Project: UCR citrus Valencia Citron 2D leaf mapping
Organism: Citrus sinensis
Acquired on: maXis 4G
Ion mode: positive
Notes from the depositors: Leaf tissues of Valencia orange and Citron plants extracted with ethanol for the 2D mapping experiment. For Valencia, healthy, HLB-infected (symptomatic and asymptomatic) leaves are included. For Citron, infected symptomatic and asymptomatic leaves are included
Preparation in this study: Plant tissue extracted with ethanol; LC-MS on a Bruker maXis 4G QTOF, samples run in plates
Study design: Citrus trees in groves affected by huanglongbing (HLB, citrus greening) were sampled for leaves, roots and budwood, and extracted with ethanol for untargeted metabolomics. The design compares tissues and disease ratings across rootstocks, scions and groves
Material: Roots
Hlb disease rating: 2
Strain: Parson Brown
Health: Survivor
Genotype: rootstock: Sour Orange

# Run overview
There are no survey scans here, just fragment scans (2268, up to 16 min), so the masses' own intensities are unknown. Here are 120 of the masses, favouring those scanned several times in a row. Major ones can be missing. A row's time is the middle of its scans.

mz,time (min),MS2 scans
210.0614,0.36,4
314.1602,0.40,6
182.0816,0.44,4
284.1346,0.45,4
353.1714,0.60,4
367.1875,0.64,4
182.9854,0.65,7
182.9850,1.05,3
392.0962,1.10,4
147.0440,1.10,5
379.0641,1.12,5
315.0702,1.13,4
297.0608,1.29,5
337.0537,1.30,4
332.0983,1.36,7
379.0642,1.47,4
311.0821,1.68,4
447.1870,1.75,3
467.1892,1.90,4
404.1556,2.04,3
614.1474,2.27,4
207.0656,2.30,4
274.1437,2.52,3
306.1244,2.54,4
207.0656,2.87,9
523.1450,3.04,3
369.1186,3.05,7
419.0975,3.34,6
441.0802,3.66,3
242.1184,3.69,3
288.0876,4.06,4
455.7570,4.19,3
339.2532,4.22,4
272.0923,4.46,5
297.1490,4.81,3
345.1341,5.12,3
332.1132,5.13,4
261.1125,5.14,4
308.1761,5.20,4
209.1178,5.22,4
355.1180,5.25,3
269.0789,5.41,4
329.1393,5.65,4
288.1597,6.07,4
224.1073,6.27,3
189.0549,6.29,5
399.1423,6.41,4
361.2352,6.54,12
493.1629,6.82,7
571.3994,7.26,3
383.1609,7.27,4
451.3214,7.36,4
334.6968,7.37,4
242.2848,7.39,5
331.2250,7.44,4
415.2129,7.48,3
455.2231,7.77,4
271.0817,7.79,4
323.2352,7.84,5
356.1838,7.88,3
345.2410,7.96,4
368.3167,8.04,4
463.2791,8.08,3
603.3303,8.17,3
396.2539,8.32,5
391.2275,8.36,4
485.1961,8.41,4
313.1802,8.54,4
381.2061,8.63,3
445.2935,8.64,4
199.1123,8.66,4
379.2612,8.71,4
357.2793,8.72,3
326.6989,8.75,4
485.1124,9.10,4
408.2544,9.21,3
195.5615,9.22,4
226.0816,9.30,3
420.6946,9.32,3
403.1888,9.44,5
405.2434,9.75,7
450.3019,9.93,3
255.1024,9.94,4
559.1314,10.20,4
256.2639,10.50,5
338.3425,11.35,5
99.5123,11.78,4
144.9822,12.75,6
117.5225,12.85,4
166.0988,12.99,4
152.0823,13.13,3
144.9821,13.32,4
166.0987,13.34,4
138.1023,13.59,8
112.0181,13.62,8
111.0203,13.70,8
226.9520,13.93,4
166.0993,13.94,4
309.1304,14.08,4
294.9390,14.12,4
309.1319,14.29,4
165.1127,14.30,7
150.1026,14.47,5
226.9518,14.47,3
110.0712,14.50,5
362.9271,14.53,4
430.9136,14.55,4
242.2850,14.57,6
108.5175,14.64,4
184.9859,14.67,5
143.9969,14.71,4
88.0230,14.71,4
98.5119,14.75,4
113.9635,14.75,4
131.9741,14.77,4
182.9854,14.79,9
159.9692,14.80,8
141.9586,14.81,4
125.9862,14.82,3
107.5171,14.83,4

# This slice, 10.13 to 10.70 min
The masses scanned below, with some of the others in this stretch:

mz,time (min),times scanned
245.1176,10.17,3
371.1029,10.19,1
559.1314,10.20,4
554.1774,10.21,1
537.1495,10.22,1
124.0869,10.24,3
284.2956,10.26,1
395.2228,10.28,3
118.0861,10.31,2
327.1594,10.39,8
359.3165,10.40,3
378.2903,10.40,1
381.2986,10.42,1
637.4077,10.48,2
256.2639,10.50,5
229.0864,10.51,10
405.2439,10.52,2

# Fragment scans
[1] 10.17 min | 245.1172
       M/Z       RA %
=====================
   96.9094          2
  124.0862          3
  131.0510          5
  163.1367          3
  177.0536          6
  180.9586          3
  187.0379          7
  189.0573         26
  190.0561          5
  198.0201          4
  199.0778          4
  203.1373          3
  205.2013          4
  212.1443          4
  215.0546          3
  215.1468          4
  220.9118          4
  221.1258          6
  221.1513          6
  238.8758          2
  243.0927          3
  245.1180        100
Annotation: Ion formula probably C15H17O3+.

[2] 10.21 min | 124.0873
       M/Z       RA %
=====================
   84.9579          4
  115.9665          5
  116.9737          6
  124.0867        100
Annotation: Reads as inorganic or metal-containing ion.

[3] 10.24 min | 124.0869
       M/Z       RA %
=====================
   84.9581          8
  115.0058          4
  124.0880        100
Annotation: Ion formula probably C6H10N3+. A better scan would help confirm this.

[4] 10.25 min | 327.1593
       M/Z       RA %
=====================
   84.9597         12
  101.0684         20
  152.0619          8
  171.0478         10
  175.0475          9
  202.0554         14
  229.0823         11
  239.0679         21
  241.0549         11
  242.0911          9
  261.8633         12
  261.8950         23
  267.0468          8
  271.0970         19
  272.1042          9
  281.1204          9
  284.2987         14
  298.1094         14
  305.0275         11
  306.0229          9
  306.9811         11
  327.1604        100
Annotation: Ion formula probably C20H23O4+. Much of the strong signal is not assigned to this ion.

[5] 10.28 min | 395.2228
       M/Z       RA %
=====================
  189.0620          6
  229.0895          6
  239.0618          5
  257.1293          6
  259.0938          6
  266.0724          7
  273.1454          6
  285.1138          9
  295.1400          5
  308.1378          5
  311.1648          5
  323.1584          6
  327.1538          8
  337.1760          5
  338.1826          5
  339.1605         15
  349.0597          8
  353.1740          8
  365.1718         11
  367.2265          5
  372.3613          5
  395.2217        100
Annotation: Ion formula probably C25H31O4+. A better scan would help confirm this.

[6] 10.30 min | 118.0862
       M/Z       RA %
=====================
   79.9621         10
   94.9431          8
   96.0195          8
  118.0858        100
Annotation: Ion formula probably C5H12NO2+.

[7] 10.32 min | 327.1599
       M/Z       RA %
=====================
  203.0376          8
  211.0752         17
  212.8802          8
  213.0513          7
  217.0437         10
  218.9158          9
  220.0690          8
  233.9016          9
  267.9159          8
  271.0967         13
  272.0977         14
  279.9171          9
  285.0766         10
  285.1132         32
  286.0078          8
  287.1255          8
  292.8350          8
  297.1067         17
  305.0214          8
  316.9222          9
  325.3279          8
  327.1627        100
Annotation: Losses from the precursor: C3H6 to 285.1132, C4H8 to 271.0967.

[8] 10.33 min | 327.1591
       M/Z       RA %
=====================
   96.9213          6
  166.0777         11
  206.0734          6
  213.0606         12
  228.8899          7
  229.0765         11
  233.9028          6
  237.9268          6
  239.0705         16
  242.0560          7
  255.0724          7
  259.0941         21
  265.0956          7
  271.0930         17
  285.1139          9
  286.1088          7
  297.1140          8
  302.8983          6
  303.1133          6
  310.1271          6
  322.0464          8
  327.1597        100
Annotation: Ion formula probably C20H23O4+.

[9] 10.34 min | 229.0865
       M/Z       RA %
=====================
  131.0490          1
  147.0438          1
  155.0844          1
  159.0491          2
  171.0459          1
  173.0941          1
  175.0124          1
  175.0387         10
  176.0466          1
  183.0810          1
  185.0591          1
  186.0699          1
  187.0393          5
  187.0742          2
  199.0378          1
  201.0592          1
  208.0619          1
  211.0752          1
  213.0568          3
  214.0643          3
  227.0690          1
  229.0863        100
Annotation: C14H13O3+; most likely C14H12O3 as [M+H]+. No structure assigned. Class: Coumarins and derivatives. A better scan would help confirm this.
Ranked candidates for C14H12O3 [M+H]+: 8% Seselin, CC1(C)C=Cc2c(ccc3ccc(=O)oc23)O1; 7% angenomalin, C=C(C)C1Cc2c(ccc3ccc(=O)oc23)O1; 85% other
Peaks: m/z 229.0863 C14H13O3+ precursor; m/z 211.0752 C14H11O2+ (loss of H2O); m/z 187.0393 C11H7O3+ (loss of C3H6); m/z 185.0591 C12H9O2+ (loss of C2H4O); m/z 183.0810 C13H11O+ (loss of CH2O2); m/z 176.0466 C10H8O3+•; m/z 175.0387 C10H7O3+ (loss of C4H6); m/z 147.0438 C9H7O2+ (loss of C5H6O); m/z 131.0490 C9H7O+ (loss of C5H6O2)

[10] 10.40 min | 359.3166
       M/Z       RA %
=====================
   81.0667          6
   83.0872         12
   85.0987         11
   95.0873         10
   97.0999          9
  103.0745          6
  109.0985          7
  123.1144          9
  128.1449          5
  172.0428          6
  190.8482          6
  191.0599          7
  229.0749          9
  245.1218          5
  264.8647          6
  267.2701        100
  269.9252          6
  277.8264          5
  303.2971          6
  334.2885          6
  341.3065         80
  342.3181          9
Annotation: C21H43O4+; most likely C21H42O4 as [M+H]+. No structure assigned.

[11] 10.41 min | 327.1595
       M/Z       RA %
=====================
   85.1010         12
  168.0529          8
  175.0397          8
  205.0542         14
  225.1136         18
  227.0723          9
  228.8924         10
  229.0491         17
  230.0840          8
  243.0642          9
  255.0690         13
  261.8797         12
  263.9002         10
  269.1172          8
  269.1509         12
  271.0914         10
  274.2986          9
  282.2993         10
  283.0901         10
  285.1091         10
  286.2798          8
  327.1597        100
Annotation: C20H23O4+; most likely C20H22O4 as [M+H]+. No structure assigned.

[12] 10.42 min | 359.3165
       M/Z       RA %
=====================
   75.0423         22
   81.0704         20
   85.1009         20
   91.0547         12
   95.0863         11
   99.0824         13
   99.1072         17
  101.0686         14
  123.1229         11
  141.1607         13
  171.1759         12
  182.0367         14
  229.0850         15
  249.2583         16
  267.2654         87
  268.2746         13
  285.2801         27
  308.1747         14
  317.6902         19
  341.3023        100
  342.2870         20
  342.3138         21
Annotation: C21H43O4+; most likely C21H42O4 as [M+H]+. No structure assigned.

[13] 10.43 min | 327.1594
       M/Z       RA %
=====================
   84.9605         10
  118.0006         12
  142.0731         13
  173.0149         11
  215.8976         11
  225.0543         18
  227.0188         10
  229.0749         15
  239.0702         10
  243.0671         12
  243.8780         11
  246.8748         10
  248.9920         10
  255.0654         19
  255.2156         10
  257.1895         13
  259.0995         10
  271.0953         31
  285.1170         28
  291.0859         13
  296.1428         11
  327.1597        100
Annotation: C20H23O4+; most likely C20H22O4 as [M+H]+. No structure assigned.

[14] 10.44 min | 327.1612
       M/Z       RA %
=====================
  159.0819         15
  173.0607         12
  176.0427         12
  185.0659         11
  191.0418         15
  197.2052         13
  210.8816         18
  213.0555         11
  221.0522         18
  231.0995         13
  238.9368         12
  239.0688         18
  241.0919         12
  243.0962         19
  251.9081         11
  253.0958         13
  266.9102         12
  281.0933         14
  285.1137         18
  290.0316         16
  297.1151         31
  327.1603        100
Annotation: Ion formula probably C20H23O4+. A better scan would help confirm this. Much of the strong signal is not assigned to this ion.

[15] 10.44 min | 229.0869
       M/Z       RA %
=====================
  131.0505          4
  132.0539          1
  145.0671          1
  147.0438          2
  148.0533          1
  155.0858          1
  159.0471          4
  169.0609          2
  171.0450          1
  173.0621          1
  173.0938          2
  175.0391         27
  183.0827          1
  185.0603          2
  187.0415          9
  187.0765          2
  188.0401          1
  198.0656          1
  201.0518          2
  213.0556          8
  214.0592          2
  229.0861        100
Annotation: C14H13O3+; most likely C14H12O3 as [M+H]+. No structure assigned. Class: Coumarins and derivatives. A better scan would help confirm this.
Ranked candidates for C14H12O3 [M+H]+: 8% Seselin, CC1(C)C=Cc2c(ccc3ccc(=O)oc23)O1; 7% angenomalin, C=C(C)C1Cc2c(ccc3ccc(=O)oc23)O1; 85% other
Peaks: m/z 229.0861 C14H13O3+ precursor; m/z 185.0603 C12H9O2+ (loss of C2H4O); m/z 175.0391 C10H7O3+ (loss of C4H6); m/z 155.0858 C12H11+ (loss of C2H2O3); m/z 147.0438 C9H7O2+ (loss of C5H6O)

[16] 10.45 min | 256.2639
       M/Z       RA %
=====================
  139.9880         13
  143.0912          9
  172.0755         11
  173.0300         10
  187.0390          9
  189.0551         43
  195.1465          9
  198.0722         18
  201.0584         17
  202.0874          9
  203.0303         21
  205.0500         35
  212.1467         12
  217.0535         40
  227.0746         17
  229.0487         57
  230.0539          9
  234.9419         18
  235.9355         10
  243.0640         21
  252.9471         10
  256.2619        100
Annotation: Ion formula probably C16H34NO+. Much of the strong signal is not assigned to this ion.

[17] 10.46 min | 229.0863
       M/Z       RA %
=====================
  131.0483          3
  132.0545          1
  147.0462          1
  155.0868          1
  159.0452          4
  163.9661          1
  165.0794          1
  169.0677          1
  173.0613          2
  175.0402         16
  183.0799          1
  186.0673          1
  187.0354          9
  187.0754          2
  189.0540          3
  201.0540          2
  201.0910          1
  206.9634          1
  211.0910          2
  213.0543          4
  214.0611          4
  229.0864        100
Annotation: Ion formula C14H13O3+; adduct and structure open. A better scan would help confirm this.

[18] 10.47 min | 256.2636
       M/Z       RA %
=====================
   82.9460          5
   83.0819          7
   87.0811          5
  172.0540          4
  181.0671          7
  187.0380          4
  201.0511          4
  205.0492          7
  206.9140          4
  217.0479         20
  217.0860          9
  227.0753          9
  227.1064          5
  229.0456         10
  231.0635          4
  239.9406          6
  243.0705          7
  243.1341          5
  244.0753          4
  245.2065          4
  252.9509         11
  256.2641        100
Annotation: Ion formula probably C16H34NO+. A better scan would help confirm this.

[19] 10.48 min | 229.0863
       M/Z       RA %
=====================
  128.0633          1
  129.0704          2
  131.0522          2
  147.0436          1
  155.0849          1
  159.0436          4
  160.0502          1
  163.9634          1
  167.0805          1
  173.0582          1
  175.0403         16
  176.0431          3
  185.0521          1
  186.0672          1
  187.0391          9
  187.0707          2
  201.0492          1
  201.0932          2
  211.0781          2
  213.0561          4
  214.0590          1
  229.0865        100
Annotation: Ion formula C14H13O3+; adduct and structure open. A better scan would help confirm this.

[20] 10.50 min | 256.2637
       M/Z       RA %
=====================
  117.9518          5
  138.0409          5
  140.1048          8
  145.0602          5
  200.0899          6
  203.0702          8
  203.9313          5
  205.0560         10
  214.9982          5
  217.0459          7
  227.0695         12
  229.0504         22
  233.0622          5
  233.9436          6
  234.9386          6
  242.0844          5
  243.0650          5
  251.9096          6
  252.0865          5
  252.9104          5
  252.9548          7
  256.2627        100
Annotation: Ion formula probably C16H34NO+. A better scan would help confirm this.

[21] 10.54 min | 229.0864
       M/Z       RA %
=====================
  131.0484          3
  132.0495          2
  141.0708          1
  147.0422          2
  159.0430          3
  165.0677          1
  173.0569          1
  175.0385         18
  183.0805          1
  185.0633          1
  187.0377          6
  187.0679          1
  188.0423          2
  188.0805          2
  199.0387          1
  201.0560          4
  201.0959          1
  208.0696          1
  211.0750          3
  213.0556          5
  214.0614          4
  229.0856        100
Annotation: C14H13O3+; most likely C14H12O3 as [M+H]+. No structure assigned. Class: Coumarins and derivatives. A better scan would help confirm this.
Ranked candidates for C14H12O3 [M+H]+: 8% Seselin, CC1(C)C=Cc2c(ccc3ccc(=O)oc23)O1; 7% angenomalin, C=C(C)C1Cc2c(ccc3ccc(=O)oc23)O1; 85% other
Peaks: m/z 229.0856 C14H13O3+ precursor; m/z 214.0614 C13H10O3+•; m/z 211.0750 C14H11O2+ (loss of H2O); m/z 199.0387 C12H7O3+ (loss of C2H6); m/z 183.0805 C13H11O+ (loss of CH2O2); m/z 175.0385 C10H7O3+ (loss of C4H6); m/z 159.0430 C10H7O2+ (loss of C4H6O); m/z 131.0484 C9H7O+ (loss of C5H6O2)

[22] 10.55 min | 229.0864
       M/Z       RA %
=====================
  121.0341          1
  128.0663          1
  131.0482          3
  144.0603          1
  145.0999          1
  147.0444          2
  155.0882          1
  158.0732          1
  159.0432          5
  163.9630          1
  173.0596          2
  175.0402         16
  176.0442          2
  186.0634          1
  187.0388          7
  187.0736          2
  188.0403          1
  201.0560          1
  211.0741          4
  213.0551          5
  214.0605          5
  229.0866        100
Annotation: Ion formula C14H13O3+; adduct and structure open. A better scan would help confirm this.

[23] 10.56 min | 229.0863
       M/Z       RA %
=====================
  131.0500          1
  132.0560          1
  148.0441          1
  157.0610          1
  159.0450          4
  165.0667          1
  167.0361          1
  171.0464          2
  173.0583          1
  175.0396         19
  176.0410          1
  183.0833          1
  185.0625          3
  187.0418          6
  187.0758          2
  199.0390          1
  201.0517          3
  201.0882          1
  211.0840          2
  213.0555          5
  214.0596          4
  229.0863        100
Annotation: C14H13O3+; most likely C14H12O3 as [M+H]+. No structure assigned. Class: Coumarins and derivatives. A better scan would help confirm this.
Ranked candidates for C14H12O3 [M+H]+: 8% Seselin, CC1(C)C=Cc2c(ccc3ccc(=O)oc23)O1; 7% angenomalin, C=C(C)C1Cc2c(ccc3ccc(=O)oc23)O1; 85% other
Peaks: m/z 229.0863 C14H13O3+ precursor; m/z 213.0555 C13H9O3+ (loss of CH4); m/z 199.0390 C12H7O3+ (loss of C2H6); m/z 187.0758 C12H11O2+ (loss of C2H2O); m/z 175.0396 C10H7O3+ (loss of C4H6); m/z 131.0500 C9H7O+ (loss of C5H6O2)

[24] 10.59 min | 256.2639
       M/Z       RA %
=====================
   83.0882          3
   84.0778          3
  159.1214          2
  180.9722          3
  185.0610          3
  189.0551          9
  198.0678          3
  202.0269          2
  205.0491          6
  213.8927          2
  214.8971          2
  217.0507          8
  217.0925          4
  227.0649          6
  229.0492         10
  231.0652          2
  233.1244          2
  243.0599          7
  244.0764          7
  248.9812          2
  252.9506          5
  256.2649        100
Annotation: Ion formula C16H34NO+; adduct and structure open. A better scan would help confirm this.

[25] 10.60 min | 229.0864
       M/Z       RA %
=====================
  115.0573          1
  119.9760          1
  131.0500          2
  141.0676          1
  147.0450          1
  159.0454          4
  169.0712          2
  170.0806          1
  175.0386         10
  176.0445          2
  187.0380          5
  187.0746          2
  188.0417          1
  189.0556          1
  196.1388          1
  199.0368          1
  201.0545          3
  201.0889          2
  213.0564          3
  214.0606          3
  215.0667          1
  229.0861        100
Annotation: C14H13O3+; most likely C14H12O3 as [M+H]+. No structure assigned. Class: Coumarins and derivatives. A better scan would help confirm this.
Ranked candidates for C14H12O3 [M+H]+: 8% Seselin, CC1(C)C=Cc2c(ccc3ccc(=O)oc23)O1; 7% angenomalin, C=C(C)C1Cc2c(ccc3ccc(=O)oc23)O1; 85% other
Peaks: m/z 229.0861 C14H13O3+ precursor; m/z 201.0545 C12H9O3+ (loss of C2H4); m/z 187.0746 C12H11O2+ (loss of C2H2O); m/z 187.0380 C11H7O3+ (loss of C3H6); m/z 175.0386 C10H7O3+ (loss of C4H6); m/z 131.0500 C9H7O+ (loss of C5H6O2)

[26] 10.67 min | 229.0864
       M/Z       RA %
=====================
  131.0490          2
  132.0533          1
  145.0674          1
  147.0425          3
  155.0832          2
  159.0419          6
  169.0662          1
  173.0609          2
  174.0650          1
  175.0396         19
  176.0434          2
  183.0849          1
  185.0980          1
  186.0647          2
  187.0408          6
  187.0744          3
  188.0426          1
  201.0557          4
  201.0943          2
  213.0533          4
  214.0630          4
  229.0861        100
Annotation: Ion formula C14H13O3+; adduct and structure open. A better scan would help confirm this.

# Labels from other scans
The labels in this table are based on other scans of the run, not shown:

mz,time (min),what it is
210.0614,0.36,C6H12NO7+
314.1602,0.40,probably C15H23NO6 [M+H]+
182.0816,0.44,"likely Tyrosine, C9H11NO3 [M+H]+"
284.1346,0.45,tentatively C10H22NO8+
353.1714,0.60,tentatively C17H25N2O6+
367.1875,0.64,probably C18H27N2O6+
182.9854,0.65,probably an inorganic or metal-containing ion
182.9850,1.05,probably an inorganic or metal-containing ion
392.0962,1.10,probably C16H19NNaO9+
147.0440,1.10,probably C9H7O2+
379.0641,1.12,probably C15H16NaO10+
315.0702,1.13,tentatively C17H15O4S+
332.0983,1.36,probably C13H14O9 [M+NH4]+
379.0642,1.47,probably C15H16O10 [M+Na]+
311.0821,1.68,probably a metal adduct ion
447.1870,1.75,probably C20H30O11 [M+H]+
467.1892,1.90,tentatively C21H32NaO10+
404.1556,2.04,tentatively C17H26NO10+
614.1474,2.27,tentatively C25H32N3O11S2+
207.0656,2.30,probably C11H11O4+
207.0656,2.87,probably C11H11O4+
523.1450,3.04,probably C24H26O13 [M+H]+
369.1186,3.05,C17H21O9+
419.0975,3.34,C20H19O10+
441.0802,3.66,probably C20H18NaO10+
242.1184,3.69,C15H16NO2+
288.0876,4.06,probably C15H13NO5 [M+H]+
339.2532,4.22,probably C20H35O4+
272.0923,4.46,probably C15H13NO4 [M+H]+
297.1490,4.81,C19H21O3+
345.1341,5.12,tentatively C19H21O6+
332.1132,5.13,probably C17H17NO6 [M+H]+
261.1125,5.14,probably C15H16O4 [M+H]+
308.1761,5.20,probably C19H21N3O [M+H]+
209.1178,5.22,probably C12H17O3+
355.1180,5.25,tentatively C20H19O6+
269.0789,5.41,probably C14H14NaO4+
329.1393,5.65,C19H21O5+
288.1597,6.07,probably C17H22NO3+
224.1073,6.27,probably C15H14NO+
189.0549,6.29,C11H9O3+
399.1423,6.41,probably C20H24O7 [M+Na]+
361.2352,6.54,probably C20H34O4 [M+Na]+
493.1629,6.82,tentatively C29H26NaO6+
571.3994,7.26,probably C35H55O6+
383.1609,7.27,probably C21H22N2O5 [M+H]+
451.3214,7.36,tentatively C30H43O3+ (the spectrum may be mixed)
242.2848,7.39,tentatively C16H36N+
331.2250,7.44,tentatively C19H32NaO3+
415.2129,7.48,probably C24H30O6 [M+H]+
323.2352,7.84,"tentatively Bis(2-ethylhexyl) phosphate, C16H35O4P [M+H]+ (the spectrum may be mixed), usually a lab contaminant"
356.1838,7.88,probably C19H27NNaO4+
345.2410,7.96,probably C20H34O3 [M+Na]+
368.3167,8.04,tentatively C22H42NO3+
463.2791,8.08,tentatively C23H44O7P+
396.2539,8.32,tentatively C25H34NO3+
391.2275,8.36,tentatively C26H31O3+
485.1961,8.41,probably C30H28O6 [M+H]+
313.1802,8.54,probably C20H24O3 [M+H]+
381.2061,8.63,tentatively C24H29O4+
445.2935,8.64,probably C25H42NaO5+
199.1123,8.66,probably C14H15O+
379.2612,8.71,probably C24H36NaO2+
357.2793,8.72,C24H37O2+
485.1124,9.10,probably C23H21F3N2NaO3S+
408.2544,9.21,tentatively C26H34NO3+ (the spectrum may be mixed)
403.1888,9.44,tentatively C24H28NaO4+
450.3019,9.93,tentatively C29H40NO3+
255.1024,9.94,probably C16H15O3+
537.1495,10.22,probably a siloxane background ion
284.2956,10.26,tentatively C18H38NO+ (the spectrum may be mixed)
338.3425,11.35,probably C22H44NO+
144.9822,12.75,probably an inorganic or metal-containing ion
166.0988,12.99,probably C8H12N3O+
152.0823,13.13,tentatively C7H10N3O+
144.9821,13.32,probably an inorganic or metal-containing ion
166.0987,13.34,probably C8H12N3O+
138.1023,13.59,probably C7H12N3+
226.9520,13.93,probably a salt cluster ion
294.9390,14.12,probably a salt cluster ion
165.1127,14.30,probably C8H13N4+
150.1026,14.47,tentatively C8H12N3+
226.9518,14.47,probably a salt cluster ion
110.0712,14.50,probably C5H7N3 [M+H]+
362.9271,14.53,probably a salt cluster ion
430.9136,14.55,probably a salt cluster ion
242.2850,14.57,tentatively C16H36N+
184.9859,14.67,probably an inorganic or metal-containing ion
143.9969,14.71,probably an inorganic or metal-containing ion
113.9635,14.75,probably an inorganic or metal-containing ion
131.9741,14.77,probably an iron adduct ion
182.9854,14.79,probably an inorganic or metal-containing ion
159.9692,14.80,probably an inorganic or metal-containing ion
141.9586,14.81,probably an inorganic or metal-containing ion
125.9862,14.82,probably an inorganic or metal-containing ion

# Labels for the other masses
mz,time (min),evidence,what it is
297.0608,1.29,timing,probably [M+H-H2O]+ of the molecule that gives 332.0983 (C13H14O9)
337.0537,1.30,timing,probably [M+Na]+ of the molecule that gives 332.0983 (C13H14O9)
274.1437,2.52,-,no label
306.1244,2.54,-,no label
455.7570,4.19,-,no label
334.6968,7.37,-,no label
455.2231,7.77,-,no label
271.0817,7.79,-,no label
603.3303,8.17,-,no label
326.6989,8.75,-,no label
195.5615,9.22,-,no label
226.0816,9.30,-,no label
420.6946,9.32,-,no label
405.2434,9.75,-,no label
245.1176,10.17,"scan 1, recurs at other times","tentatively C15H17O3+ (perhaps background, or a peak's tail)"
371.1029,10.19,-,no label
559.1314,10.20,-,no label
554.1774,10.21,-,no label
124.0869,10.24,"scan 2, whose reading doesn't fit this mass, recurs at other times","no label (perhaps background, or a peak's tail)"
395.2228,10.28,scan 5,tentatively C25H31O4+
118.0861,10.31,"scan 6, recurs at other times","tentatively C5H12NO2+ (perhaps background, or a peak's tail)"
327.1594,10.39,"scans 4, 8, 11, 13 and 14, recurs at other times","probably C20H22O4 [M+H]+ (perhaps background, or a peak's tail)"
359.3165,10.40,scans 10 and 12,probably C21H42O4 [M+H]+
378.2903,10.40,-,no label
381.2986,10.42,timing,probably [M+Na]+ of the molecule that gives 359.3165 (C21H42O4)
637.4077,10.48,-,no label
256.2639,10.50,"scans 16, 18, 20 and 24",tentatively C16H34NO+ (the spectrum may be mixed)
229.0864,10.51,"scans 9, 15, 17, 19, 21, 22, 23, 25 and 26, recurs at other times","probably C14H12O3 [M+H]+ (perhaps background, or a peak's tail)"
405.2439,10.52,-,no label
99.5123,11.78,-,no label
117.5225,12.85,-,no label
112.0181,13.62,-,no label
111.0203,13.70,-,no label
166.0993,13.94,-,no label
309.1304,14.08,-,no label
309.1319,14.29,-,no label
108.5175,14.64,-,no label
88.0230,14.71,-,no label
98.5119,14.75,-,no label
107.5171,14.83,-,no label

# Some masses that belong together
- At 1.36 min, 3 masses probably come from one molecule, C13H14O9: 332.0983 [M+NH4]+, 337.0537 [M+Na]+ and 297.0608 [M+H-H2O]+.
- At 10.40 min, 2 masses probably come from one molecule, C21H42O4: 359.3165 [M+H]+ and 381.2986 [M+Na]+.